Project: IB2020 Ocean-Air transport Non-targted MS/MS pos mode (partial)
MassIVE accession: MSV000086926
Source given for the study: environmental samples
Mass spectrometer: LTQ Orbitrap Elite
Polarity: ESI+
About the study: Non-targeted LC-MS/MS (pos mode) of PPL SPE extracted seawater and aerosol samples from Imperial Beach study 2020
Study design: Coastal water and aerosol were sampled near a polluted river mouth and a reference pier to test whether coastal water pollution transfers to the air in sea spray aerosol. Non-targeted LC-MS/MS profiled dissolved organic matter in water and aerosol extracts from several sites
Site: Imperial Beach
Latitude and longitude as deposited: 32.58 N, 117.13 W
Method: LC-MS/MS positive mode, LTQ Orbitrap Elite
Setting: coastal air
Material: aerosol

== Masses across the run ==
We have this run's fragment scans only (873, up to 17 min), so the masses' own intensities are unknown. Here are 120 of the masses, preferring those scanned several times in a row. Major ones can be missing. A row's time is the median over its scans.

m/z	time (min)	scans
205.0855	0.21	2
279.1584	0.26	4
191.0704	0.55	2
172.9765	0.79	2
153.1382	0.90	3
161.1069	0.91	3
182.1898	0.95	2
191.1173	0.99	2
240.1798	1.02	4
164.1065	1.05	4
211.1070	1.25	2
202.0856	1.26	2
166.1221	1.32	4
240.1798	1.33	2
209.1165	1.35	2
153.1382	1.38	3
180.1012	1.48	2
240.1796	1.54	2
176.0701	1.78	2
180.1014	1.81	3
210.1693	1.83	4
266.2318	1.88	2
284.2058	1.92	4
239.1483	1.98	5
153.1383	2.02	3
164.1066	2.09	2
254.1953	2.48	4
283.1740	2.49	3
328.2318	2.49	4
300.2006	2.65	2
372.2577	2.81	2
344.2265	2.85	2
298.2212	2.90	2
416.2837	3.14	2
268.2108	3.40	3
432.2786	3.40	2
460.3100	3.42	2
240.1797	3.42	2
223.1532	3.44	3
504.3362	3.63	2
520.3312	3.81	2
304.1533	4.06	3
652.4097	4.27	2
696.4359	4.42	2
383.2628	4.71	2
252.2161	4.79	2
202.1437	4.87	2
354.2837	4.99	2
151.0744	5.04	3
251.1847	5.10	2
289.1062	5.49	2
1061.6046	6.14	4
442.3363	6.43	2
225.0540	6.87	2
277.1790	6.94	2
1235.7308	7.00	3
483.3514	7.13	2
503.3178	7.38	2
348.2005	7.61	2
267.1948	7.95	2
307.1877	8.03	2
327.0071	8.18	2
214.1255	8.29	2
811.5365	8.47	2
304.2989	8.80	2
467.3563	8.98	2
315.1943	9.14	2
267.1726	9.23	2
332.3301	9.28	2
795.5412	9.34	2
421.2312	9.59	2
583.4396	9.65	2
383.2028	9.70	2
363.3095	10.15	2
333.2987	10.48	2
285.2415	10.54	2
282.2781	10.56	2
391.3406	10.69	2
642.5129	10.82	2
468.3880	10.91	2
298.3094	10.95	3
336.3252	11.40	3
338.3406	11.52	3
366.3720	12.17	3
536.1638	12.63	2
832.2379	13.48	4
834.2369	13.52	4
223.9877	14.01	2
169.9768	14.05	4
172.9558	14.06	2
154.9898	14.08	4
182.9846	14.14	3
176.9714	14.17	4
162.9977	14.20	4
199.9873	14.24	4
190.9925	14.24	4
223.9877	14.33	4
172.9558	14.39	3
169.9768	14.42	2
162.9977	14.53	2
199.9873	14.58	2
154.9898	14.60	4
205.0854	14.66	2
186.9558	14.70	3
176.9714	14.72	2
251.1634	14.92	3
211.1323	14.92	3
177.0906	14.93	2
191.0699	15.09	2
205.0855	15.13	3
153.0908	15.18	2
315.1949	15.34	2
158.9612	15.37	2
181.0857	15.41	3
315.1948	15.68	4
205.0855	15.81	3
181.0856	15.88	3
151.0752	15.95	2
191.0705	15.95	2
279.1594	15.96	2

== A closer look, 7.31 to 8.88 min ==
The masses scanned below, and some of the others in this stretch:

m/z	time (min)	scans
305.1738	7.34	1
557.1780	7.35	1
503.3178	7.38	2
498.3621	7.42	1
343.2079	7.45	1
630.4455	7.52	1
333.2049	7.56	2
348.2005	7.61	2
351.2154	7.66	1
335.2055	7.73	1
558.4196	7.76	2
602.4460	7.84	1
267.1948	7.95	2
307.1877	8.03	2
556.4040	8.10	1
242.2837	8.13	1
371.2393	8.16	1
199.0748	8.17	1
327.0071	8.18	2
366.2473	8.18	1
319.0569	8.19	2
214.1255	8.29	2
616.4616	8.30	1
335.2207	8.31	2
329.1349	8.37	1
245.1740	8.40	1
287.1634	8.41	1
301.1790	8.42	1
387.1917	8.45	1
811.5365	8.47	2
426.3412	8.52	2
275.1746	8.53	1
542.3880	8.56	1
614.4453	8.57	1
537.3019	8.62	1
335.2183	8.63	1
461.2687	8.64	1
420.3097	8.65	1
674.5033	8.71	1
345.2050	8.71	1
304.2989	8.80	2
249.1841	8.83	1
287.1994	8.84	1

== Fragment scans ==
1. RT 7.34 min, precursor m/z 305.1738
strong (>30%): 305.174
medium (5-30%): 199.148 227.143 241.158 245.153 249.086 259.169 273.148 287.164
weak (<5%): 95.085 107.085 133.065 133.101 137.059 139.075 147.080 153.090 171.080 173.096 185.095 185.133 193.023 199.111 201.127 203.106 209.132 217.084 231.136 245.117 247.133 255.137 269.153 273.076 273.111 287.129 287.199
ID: Ion formula C18H25O4+; adduct and structure open. Confidence 1.00.
Assigned peaks:
- 305.174 C18H25O4+ precursor
- 287.164 C18H23O3+ (H2O lost)
- 273.148 C17H21O3+ (CH4O lost)
- 269.153 C18H21O2+ (2 H2O lost)
- 259.169 C17H23O2+ (CH2O2 lost)
- 255.137 C17H19O2+
- 245.153 C16H21O2+ (C2H4O2 lost)
- 245.117 C15H17O3+ (C3H8O lost)
- 241.158 C17H21O+ (CH2O2 + H2O lost)
- 231.136 C15H19O2+ (C3H6O2 lost)
- 227.143 C16H19O+ (C2H6O3 lost)
- 209.132 C16H17+
- 203.106 C13H15O2+ (C5H10O2 lost)
- 199.148 C15H19+ (C3H6O4 lost)
- 199.111 C14H15O+ (C4H10O3 lost)
- 185.095 C13H13O+ (C5H12O3 lost)
- 171.080 C12H11O+ (C6H14O3 lost)
- 153.090 C9H13O2+ (C9H12O2 lost)
- 139.075 C8H11O2+ (C10H14O2 lost)
- 137.059 C8H9O2+ (C10H16O2 lost)
- 133.065 C9H9O+ (C9H16O3 lost)
- 107.085 C8H11+ (C10H14O4 lost)

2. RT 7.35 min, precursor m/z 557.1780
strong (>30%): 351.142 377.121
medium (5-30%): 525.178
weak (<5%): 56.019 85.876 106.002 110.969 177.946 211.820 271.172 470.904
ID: Ranked ion formulas (unconfirmed): C24H33N2O11S+, score 0.12; C27H34NaO9S+, score 0.08. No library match.

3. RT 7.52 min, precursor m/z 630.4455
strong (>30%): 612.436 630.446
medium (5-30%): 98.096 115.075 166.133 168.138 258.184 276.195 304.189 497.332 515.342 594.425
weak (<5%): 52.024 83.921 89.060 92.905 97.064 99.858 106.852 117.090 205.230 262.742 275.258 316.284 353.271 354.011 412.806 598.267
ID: Ion formula C36H60N3O6+; adduct and structure open. Confidence 0.93.
Assigned peaks:
- 630.446 C36H60N3O6+ precursor
- 612.436 C36H58N3O5+ (H2O lost)
- 594.425 C36H56N3O4+ (2 H2O lost)
- 316.284 C18H38NO3+
- 304.189 C18H26NO3+
- 276.195 C17H26NO2+
- 275.258 C16H35O3+
- 258.184 C17H24NO+
- 168.138 C10H18NO+
- 166.133 C9H16N3+
- 117.090 C6H13O2+
- 115.075 C6H11O2+
- 98.096 C6H12N+
- 97.064 C6H9O+

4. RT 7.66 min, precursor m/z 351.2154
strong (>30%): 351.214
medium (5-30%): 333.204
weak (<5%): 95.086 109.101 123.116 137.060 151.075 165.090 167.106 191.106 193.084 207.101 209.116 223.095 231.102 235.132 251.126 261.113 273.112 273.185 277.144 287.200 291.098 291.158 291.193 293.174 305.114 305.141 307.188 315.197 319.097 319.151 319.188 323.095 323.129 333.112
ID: Ion formula C20H31O5+; adduct and structure open. Confidence 1.00.
Structure candidates for C20H30O5 [M+H]+, most likely first:
- CC(C)(O)C1=CC23CC(C)(C(=O)O)C4CCCCC4(C)C2CC1OO3: 0.14
- something else: 0.86
Assigned peaks:
- 351.214 C20H31O5+ precursor
- 333.204 C20H29O4+ (H2O lost)
- 319.188 C19H27O4+ (CH4O lost)
- 307.188 C18H27O4+ (C2H4O lost)
- 293.174 C17H25O4+ (C3H6O lost)
- 291.193 C18H27O3+ (C2H4O2 lost)
- 291.158 C17H23O4+ (C3H8O lost)
- 287.200 C19H27O2+ (CH2O2 + H2O lost)
- 273.185 C18H25O2+ (C2H6O3 lost)
- 251.126 C14H19O4+ (C6H12O lost)
- 235.132 C14H19O3+ (C6H12O2 lost)
- 223.095 C12H15O4+ (C8H16O lost)
- 209.116 C12H17O3+ (C8H14O2 lost)
- 207.101 C12H15O3+ (C8H16O2 lost)
- 193.084 C11H13O3+ (C9H18O2 lost)
- 191.106 C12H15O2+ (C8H16O3 lost)
- 167.106 C10H15O2+ (C10H16O3 lost)
- 165.090 C10H13O2+ (C10H18O3 lost)
- 151.075 C9H11O2+
- 137.060 C8H9O2+
- 123.116 C9H15+
- 109.101 C8H13+
- 95.086 C7H11+

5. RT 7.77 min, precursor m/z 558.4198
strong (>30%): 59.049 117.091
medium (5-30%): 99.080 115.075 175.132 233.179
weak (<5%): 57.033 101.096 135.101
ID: [M+NH4]+ of C27H56O10: PPG (9), CC(O)COC(C)COC(C)COC(C)COC(C)COC(C)COC(C)COC(C)COC(C)CO. Confidence 0.95. Likely class: Organooxygen compounds.
Structure candidates for C27H56O10 [M+NH4]+, most likely first:
- PPG (9), CC(O)COC(C)COC(C)COC(C)COC(C)COC(C)COC(C)COC(C)COC(C)CO: 0.95
- something else: 0.05
Assigned peaks:
- 175.132 C9H19O3+
- 135.101 C6H15O3+
- 117.091 C6H13O2+
- 115.075 C6H11O2+
- 101.096 C6H13O+
- 99.080 C6H11O+
- 59.049 C3H7O+
- 57.033 C3H5O+

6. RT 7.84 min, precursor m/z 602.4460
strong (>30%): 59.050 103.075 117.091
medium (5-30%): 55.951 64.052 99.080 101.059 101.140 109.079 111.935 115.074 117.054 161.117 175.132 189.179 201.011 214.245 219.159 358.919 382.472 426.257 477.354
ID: Ion C29H64NO11+, likely [M+NH4]+ of C29H60O11; structure open. Confidence 0.96.
Structure candidates for C29H60O11 [M+NH4]+, most likely first:
- CC(O)COC(C)COC(C)COC(C)COC(C)COC(C)COC(C)COC(C)COC(C)COCCO (in silico): 0.09
- CCOCC(O)COC(C)COC(C)COC(C)COC(C)COC(C)COC(C)COC(C)COC(C)CO: 0.04
- something else: 0.87
Assigned peaks:
- 219.159 C11H23O4+
- 175.132 C9H19O3+
- 161.117 C8H17O3+
- 117.091 C6H13O2+
- 117.054 C5H9O3+
- 115.074 C6H11O2+
- 103.075 C5H11O2+
- 101.059 C5H9O2+
- 99.080 C6H11O+
- 59.050 C3H7O+

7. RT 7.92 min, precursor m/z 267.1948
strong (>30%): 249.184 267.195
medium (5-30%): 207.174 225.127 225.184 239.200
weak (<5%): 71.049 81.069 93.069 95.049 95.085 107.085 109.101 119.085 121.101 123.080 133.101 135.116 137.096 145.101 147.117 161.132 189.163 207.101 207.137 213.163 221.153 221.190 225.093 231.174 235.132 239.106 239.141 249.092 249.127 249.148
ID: Ion formula C16H27O3+; adduct and structure open. Confidence 1.00.
Assigned peaks:
- 267.195 C16H27O3+ precursor
- 249.184 C16H25O2+ (H2O lost)
- 239.200 C15H27O2+ (CO lost)
- 231.174 C16H23O+ (2 H2O lost)
- 225.184 C14H25O2+ (C2H2O lost)
- 221.190 C15H25O+ (CH2O2 lost)
- 221.153 C14H21O2+ (C2H6O lost)
- 213.163 C16H21+ (3 H2O lost)
- 207.174 C14H23O+ (C2H4O2 lost)
- 207.137 C13H19O2+ (C3H8O lost)
- 189.163 C14H21+ (C2H6O3 lost)
- 161.132 C12H17+ (C4H10O3 lost)
- 147.117 C11H15+ (C5H12O3 lost)
- 145.101 C11H13+
- 137.096 C9H13O+ (C7H14O2 lost)
- 135.116 C10H15+ (C6H12O3 lost)
- 133.101 C10H13+ (C6H14O3 lost)
- 123.080 C8H11O+ (C8H16O2 lost)
- 121.101 C9H13+ (C7H14O3 lost)
- 119.085 C9H11+ (C7H16O3 lost)
- 109.101 C8H13+ (C8H14O3 lost)
- 107.085 C8H11+ (C8H16O3 lost)
- 95.085 C7H11+ (C9H16O3 lost)
- 95.049 C6H7O+ (C10H20O2 lost)
- 93.069 C7H9+ (C9H18O3 lost)
- 81.069 C6H9+ (C10H18O3 lost)
- 71.049 C4H7O+ (C12H20O2 lost)

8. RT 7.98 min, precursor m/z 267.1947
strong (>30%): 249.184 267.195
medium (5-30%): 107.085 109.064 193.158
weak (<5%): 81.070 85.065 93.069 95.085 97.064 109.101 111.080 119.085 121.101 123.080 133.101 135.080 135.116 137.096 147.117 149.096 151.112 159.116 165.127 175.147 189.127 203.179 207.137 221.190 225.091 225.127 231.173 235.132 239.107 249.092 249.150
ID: Ion C16H27O3+, likely [M+H]+ of C16H26O3; structure open. Confidence 0.94.
Structure candidates for C16H26O3 [M+H]+, most likely first:
- 9-(5-propylfuran-2-yl)nonanoic acid, CCCc1ccc(CCCCCCCCC(=O)O)o1: 0.08
- 3,4-Dimethyl-5-propyl-2-furanheptanoic acid, CCCc1oc(CCCCCCC(=O)O)c(C)c1C: 0.05
- something else: 0.87
Assigned peaks:
- 267.195 C16H27O3+ precursor
- 249.184 C16H25O2+ (H2O lost)
- 231.173 C16H23O+ (2 H2O lost)
- 221.190 C15H25O+ (CH2O2 lost)
- 207.137 C13H19O2+ (C3H8O lost)
- 203.179 C15H23+ (CH2O2 + H2O lost)
- 193.158 C13H21O+ (C3H6O2 lost)
- 175.147 C13H19+ (C3H8O3 lost)
- 147.117 C11H15+ (C5H12O3 lost)
- 135.116 C10H15+ (C6H12O3 lost)
- 133.101 C10H13+ (C6H14O3 lost)
- 123.080 C8H11O+ (C8H16O2 lost)
- 121.101 C9H13+ (C7H14O3 lost)
- 119.085 C9H11+ (C7H16O3 lost)
- 109.101 C8H13+ (C8H14O3 lost)
- 109.064 C7H9O+ (C9H18O2 lost)
- 107.085 C8H11+ (C8H16O3 lost)
- 95.085 C7H11+ (C9H16O3 lost)
- 93.069 C7H9+ (C9H18O3 lost)
- 81.070 C6H9+ (C10H18O3 lost)

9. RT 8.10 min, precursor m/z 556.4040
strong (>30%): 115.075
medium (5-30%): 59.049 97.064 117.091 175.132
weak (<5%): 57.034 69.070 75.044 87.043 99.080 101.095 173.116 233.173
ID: Ion C27H58NO10+, likely [M+NH4]+ of C27H54O10; structure open. Confidence 0.95.
Assigned peaks:
- 175.132 C9H19O3+
- 117.091 C6H13O2+
- 115.075 C6H11O2+
- 97.064 C6H9O+
- 59.049 C3H7O+

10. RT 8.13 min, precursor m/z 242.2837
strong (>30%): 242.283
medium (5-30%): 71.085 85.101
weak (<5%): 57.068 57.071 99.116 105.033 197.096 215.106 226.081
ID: Ion formula C16H36N+; adduct and structure open. A better scan would help confirm this. Confidence 0.97.
Assigned peaks:
- 242.283 C16H36N+ precursor
- 99.116 C7H15+ (C9H21N lost)
- 85.101 C6H13+ (C10H23N lost)
- 71.085 C5H11+ (C11H25N lost)
- 57.071 C4H9+ (C12H27N lost)

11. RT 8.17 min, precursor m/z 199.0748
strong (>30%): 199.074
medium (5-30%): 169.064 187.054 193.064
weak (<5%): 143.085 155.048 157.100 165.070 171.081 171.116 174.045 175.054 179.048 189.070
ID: Ion formula C13H11O2+; adduct and structure open. May be an in-source fragment.

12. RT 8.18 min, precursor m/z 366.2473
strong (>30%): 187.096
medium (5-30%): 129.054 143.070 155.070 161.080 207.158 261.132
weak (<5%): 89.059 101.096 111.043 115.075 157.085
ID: Ion C17H36NO7+, likely [M+NH4]+ of C17H32O7; structure open. Confidence 0.98.
Structure candidates for C17H32O7 [M+NH4]+, most likely first:
- CCCCOCCOCCOCCOC(=O)CCCCC(=O)OC (in silico): 0.15
- something else: 0.85
Assigned peaks:
- 207.158 C10H23O4+ (C7H13NO3 lost)
- 187.096 C9H15O4+
- 161.080 C7H13O4+
- 155.070 C8H11O3+
- 143.070 C7H11O3+
- 129.054 C6H9O3+
- 115.075 C6H11O2+

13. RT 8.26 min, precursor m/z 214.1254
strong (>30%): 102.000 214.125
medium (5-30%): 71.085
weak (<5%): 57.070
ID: [M+H]+ of C11H19NOS: Octhilinone, CCCCCCCCn1sccc1=O. Confidence 0.97.
Structure candidates for C11H19NOS [M+H]+, most likely first:
- Octhilinone, CCCCCCCCn1sccc1=O: 0.97
- something else: 0.03
Assigned peaks:
- 214.125 C11H20NOS+ precursor
- 102.000 C3H4NOS+ (C8H16 lost)
- 71.085 C5H11+ (*CCCCC)

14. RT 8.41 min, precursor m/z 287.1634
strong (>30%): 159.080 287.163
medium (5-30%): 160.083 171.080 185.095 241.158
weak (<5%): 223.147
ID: Ion formula C18H23O3+; adduct and structure open. Confidence 1.00.
Assigned peaks:
- 287.163 C18H23O3+ precursor
- 241.158 C17H21O+ (CH2O2 lost)
- 185.095 C13H13O+ (C5H10O2 lost)
- 171.080 C12H11O+ (C6H12O2 lost)
- 159.080 C11H11O+ (C7H12O2 lost)

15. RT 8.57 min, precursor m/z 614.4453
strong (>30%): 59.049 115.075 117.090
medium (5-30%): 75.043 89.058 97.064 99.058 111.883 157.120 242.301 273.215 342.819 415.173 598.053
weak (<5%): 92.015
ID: Ion C30H64NO11+, likely [M+NH4]+ of C30H60O11; structure open. Confidence 0.93. Likely class: Organooxygen compounds.
Structure candidates for C30H60O11 [M+NH4]+, most likely first:
- CC(O)COC(C)COC(C)COC(C)COC(C)COC(C)COC(C)COC(C)COC(C)COCC1CO1 (in silico): 0.13
- something else: 0.87
Assigned peaks:
- 117.090 C6H13O2+
- 115.075 C6H11O2+
- 97.064 C6H9O+
- 75.043 C3H7O2+
- 59.049 C3H7O+

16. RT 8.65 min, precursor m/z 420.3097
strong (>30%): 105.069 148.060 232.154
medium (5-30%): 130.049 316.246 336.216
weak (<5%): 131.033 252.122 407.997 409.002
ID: Ion C25H42NO4+, likely [M+H]+ of C25H41NO4; structure open. Confidence 0.77. Likely class: Carboxylic acids and derivatives.
Assigned peaks:
- 336.216 C19H30NO4+ (C6H12 lost)
- 316.246 C17H34NO4+ (C8H8 lost)
- 252.122 C13H18NO4+ (C12H24 lost)
- 232.154 C11H22NO4+ (C14H20 lost)
- 148.060 C5H10NO4+
- 130.049 C5H8NO3+
- 105.069 C8H9+

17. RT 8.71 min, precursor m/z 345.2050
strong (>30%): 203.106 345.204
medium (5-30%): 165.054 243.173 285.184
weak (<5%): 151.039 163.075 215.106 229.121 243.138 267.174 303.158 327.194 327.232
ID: Ion C21H29O4+, likely [M+H]+ of C21H28O4; structure open. Confidence 0.86.
Structure candidates for C21H28O4 [M+H]+, most likely first:
- COC(=O)C1(C)CCCC2(C)c3ccc(C(C)C)cc3OC(=O)CC12: 0.07
- COC(=O)C1(C)CCCC2(C)c3cc(O)c(C(C)C)cc3C(=O)CC12: 0.04
- COC(=O)C1(C)CCCC2(C)C3=C(CCC12)C(C(C)C)=CC(=O)C3=O: 0.03
- Methyl 15-hydroxy-7-oxodehydroabietate, COC(=O)C1(C)CCCC2(C)c3ccc(C(C)(C)O)cc3C(=O)CC12: 0.03
- something else: 0.83
Assigned peaks:
- 345.204 C21H29O4+ precursor
- 327.194 C21H27O3+ (H2O lost)
- 285.184 C19H25O2+ (C2H4O2 lost)
- 243.173 C17H23O+ (C4H6O3 lost)
- 215.106 C14H15O2+ (C7H14O2 lost)
- 203.106 C13H15O2+ (C8H14O2 lost)
- 165.054 C9H9O3+ (C12H20O lost)

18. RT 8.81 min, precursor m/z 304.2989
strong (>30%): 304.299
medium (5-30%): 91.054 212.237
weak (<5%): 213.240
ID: [M]+ of C21H38N: Benzododecinium, CCCCCCCCCCCC[N+](C)(C)Cc1ccccc1, or an isomer much like it. Confidence 0.97.
Assigned peaks:
- 304.299 C21H38N+ precursor
- 212.237 C14H30N+ (C7H8 lost)
- 91.054 C7H7+

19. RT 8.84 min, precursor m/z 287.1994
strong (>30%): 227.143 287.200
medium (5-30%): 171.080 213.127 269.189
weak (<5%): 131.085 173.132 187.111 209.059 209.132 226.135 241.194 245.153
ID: Ion C19H27O2+, likely [M+H]+ of C19H26O2; structure open. Confidence 0.93.
Structure candidates for C19H26O2 [M+H]+, most likely first:
- 19-Nor-4-hydroxyabieta-8,11,13-trien-7-one, CC(C)c1ccc2c(c1)C(=O)CC1C(C)(O)CCCC21C: 0.40
- 1,12-dihydroxy-20-norabieta-5(10),8,11,13-tetraene, CC(C)c1cc2c(cc1O)C1=C(CC2)C(C)(C)CCC1O: 0.10
- COc1cc2c(cc1C(C)C)C=C1C(C)(O)CCCC12C: 0.06
- something else: 0.44
Assigned peaks:
- 287.200 C19H27O2+ precursor
- 269.189 C19H25O+ (H2O lost)
- 227.143 C16H19O+ (C3H8O lost)
- 213.127 C15H17O+ (C4H10O lost)
- 171.080 C12H11O+ (C7H16O lost)

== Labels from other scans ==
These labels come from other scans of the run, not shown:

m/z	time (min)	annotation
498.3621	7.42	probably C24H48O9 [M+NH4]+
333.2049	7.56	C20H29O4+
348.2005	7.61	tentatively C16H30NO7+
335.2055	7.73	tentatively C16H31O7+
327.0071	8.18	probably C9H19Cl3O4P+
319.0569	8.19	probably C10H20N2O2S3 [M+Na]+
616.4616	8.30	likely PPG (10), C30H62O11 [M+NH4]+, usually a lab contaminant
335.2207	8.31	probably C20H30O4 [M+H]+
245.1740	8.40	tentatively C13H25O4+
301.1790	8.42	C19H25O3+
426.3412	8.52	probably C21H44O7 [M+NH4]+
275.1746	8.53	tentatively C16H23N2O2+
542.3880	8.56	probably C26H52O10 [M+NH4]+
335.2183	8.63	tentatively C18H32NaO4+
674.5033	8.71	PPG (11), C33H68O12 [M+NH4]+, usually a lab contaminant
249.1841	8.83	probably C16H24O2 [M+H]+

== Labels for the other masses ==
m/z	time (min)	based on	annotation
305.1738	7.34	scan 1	C18H25O4+
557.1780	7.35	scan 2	unassigned
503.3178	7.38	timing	probably [M+Na]+ of the molecule that gives 498.3621 (C24H48O9)
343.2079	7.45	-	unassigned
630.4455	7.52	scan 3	C36H60N3O6+
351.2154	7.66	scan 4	C20H31O5+
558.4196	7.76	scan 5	PPG (9), C27H56O10 [M+NH4]+, usually a lab contaminant
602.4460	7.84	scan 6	probably C29H60O11 [M+NH4]+
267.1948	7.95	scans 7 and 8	probably C16H26O3 [M+H]+
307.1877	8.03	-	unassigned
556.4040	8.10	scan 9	probably C27H54O10 [M+NH4]+
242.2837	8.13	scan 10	probably C16H36N+
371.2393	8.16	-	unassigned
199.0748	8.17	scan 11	probably C13H11O2+
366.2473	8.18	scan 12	probably C17H32O7 [M+NH4]+
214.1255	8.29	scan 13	Octhilinone, C11H19NOS [M+H]+, usually a lab contaminant
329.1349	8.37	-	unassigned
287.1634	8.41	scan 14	C18H23O3+
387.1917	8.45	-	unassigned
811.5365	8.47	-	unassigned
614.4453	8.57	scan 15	probably C30H60O11 [M+NH4]+
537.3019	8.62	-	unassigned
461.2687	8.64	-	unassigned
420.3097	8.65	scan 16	probably C25H41NO4 [M+H]+
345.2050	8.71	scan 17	probably C21H28O4 [M+H]+
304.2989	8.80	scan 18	Benzododecinium or an isomer, C21H38N [M]+, usually a lab contaminant
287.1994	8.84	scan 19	probably C19H26O2 [M+H]+

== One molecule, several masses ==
- At 7.42 min, 2 masses probably come from one molecule, C24H48O9: 498.3621 [M+NH4]+ and 503.3178 [M+Na]+.